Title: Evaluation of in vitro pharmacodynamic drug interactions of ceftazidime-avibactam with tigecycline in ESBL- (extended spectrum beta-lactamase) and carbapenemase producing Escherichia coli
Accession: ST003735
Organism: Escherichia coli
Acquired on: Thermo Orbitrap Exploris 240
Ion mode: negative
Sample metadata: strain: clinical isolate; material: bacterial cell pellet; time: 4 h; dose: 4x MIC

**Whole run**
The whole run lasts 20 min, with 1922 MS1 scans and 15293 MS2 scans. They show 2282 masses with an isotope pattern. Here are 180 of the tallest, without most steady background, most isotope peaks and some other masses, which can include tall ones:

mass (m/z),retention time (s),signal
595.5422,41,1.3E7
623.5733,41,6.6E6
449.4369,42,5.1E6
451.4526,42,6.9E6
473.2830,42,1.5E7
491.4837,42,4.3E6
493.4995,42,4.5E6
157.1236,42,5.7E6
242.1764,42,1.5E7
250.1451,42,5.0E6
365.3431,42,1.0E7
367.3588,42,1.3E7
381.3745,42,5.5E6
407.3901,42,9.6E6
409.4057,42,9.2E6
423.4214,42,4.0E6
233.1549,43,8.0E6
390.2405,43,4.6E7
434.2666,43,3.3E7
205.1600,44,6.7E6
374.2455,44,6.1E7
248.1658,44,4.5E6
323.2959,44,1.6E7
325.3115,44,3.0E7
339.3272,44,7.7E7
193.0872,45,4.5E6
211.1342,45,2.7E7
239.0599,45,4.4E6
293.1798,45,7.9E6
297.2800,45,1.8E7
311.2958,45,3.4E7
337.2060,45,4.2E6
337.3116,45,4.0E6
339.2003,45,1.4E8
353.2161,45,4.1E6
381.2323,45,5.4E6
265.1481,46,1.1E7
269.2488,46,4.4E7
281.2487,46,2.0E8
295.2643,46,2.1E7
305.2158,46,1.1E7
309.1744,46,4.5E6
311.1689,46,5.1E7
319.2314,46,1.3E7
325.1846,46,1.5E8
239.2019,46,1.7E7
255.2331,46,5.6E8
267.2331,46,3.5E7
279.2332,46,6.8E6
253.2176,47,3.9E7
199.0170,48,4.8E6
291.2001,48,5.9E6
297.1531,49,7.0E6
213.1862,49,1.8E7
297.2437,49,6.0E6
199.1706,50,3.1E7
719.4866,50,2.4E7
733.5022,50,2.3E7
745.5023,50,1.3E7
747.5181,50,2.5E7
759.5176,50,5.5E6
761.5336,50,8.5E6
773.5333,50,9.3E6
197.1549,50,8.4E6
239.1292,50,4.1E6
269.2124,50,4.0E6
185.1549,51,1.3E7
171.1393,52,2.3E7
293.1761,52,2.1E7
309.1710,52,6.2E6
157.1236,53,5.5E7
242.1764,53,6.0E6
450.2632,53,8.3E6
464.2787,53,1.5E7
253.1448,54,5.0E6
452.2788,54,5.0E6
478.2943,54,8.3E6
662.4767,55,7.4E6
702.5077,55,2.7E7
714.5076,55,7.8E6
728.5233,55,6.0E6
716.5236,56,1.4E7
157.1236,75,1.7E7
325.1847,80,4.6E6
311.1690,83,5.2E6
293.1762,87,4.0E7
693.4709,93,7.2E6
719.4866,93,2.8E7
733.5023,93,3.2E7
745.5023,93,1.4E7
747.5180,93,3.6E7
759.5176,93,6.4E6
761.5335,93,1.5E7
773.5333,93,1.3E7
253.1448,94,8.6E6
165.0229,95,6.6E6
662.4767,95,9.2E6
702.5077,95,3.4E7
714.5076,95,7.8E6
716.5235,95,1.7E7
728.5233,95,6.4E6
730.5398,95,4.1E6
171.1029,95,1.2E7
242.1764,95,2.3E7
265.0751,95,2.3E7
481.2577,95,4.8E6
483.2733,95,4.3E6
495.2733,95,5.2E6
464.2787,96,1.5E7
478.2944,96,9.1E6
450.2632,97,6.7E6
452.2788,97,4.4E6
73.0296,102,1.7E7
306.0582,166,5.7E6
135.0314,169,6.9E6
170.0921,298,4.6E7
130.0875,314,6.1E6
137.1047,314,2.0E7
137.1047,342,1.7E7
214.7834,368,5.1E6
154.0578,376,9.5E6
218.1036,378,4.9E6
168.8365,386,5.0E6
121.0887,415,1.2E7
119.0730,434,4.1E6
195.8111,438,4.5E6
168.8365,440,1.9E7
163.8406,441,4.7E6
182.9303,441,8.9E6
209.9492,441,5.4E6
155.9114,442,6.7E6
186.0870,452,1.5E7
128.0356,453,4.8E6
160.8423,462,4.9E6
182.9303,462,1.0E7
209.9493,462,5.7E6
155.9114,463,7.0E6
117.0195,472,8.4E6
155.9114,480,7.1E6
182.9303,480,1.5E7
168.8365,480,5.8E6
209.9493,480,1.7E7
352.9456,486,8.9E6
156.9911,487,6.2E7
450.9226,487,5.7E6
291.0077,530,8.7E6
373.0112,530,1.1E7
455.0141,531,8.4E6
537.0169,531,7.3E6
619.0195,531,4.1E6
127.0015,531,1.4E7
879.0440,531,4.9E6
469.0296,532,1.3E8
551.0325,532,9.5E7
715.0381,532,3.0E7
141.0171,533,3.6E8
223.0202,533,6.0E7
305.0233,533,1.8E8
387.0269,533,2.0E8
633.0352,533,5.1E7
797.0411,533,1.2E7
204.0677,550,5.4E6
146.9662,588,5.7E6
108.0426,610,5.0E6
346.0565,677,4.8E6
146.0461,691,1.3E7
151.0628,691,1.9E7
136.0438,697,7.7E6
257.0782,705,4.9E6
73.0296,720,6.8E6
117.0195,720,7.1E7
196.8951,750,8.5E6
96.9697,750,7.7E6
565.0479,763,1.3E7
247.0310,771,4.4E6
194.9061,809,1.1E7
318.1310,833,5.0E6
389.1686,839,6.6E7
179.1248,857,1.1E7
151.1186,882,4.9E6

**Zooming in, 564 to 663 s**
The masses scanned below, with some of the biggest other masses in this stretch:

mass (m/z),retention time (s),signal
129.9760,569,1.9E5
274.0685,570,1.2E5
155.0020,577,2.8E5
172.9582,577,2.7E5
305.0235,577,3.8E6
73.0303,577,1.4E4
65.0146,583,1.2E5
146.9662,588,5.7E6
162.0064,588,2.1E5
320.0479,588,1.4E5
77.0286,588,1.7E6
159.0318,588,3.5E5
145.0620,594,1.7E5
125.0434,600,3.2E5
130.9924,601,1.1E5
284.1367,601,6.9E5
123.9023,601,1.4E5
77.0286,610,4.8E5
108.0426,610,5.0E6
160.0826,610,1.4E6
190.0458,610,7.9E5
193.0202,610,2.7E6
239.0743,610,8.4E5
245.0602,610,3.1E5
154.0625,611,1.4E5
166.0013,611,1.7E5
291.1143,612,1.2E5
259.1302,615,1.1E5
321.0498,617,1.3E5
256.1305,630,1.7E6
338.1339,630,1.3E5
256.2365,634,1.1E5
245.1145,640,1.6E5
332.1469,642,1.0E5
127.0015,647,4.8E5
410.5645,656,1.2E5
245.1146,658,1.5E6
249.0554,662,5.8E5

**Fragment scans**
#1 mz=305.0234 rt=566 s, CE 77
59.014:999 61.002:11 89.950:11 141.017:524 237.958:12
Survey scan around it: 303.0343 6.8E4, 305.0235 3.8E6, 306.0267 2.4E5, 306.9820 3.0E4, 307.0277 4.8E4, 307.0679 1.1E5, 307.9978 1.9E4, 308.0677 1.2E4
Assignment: Reads as salt cluster ion (C8H12O8Na3-). This scan alone may not settle the call.

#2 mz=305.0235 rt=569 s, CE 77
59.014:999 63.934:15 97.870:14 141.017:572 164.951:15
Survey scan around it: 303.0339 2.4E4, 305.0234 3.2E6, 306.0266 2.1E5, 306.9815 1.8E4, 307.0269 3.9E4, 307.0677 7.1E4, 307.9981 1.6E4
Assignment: Reads as salt cluster ion (C8H12O8Na3-).

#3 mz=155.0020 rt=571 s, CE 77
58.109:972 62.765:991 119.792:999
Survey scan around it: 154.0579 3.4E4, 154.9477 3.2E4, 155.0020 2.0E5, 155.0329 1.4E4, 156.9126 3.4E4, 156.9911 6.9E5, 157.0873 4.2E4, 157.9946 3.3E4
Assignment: Tentative composition C3H7O5S-. This scan alone may not settle the call.

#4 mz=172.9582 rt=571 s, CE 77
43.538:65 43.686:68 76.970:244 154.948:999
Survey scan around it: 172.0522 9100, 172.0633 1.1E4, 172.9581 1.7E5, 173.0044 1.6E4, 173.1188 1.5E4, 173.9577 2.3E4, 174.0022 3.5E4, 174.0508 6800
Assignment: Tentative composition C2H5O5S2-. This scan alone may not settle the call.
Peaks: 154.948 = C2H3O4S2- loss of H2O; 76.970 = CHO2S- loss of CH4O3S

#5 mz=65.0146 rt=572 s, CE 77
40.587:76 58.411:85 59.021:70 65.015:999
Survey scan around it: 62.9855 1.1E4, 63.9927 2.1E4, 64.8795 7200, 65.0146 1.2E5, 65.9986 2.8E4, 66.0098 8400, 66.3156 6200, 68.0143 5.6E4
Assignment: Tentative composition C3HN2-. This scan alone may not settle the call.

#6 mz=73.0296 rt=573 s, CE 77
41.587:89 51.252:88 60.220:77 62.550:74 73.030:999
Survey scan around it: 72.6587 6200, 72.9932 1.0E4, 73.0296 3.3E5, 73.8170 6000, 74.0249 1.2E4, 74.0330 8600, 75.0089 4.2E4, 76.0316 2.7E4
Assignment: Tentative composition C3H5O2-. This scan alone may not settle the call.

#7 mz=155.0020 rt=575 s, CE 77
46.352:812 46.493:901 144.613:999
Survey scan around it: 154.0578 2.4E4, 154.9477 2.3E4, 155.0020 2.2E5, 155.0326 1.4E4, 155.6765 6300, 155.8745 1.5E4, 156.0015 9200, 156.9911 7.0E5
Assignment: Tentative composition C3H7O5S-. This scan alone may not settle the call.

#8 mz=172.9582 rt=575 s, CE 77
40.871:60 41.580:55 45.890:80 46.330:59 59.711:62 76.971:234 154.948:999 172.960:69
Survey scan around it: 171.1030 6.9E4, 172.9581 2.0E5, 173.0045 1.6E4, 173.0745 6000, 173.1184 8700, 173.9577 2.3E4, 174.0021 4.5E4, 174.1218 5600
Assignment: Tentative composition C2H5O5S2-. This scan alone may not settle the call.
Peaks: 172.960 = C2H5O5S2- (precursor); 154.948 = C2H3O4S2- loss of H2O; 76.971 = CHO2S- loss of CH4O3S

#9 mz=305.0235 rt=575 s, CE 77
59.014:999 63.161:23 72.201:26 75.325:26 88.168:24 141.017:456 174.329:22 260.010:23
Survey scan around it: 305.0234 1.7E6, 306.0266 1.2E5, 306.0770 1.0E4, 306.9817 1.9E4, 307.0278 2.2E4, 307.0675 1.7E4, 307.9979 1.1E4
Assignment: Reads as salt cluster ion (C8H12O8Na3-). This scan alone may not settle the call.

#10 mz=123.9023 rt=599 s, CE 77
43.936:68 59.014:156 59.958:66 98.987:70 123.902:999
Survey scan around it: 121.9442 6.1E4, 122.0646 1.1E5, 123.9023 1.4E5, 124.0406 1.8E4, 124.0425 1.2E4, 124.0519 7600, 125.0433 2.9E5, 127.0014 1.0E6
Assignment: Likely inorganic or metal-containing ion.

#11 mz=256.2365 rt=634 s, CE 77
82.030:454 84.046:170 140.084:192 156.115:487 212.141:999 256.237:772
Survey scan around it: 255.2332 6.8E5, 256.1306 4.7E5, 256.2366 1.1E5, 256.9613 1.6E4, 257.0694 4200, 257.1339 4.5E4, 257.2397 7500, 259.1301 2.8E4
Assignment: Tentative composition C16H31O2-. What was isolated is the M+1 isotope of that ion. The spectrum may be mixed.

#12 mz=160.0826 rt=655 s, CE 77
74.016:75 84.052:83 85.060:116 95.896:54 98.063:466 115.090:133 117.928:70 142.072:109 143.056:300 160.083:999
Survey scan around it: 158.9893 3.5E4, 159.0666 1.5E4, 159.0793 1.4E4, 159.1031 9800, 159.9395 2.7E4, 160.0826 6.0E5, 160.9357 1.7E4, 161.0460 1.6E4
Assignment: Losses from the precursor: NH3 to 143.056, H2O to 142.072. No confident formula. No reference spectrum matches.

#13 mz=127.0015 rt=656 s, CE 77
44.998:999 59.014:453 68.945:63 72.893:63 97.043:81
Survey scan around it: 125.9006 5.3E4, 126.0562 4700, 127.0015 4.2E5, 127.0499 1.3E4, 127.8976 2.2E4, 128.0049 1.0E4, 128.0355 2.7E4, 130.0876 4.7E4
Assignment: Reads as salt cluster ion (C3H4O4Na-). This scan alone may not settle the call.

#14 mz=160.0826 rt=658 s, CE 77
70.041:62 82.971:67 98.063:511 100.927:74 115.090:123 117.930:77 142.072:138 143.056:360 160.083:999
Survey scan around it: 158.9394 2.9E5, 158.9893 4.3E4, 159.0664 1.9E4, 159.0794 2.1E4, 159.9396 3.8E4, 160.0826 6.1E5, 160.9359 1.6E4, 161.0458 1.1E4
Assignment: Losses from the precursor: NH3 to 143.056, H2O to 142.072. No confident formula. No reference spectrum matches.

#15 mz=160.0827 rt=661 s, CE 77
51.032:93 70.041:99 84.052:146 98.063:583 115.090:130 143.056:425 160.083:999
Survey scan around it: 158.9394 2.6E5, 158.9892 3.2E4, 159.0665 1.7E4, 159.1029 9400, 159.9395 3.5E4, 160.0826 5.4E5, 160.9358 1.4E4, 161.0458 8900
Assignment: Losses from the precursor: NH3 to 143.056. No confident formula. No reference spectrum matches.

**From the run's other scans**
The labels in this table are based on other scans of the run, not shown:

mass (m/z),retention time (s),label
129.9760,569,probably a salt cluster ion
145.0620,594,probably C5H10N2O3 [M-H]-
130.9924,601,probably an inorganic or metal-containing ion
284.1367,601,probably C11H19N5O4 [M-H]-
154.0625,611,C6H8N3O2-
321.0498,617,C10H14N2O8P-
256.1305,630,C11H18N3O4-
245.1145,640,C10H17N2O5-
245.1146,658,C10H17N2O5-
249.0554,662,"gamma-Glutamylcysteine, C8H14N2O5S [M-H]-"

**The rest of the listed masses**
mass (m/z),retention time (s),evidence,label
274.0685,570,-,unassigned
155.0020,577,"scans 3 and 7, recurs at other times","tentatively C3H7O5S- (perhaps background, or a peak's tail)"
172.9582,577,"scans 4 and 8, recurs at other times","tentatively C2H5O5S2- (perhaps background, or a peak's tail)"
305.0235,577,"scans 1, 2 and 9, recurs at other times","probably a salt cluster ion (perhaps background, or a peak's tail)"
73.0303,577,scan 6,tentatively C3H5O2-
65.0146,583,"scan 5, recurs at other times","tentatively C3HN2- (perhaps background, or a peak's tail)"
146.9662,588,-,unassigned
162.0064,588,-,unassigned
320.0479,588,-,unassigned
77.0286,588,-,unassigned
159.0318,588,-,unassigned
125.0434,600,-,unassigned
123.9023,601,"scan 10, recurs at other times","probably an inorganic or metal-containing ion (perhaps background, or a peak's tail)"
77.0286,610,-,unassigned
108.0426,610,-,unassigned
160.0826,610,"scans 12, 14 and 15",unassigned
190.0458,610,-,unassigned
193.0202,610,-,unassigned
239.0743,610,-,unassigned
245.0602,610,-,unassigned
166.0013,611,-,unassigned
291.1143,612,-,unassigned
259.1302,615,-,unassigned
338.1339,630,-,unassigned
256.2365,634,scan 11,perhaps an isotope peak of C16H31O2-
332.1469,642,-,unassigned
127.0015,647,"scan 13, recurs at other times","probably a salt cluster ion (perhaps background, or a peak's tail)"
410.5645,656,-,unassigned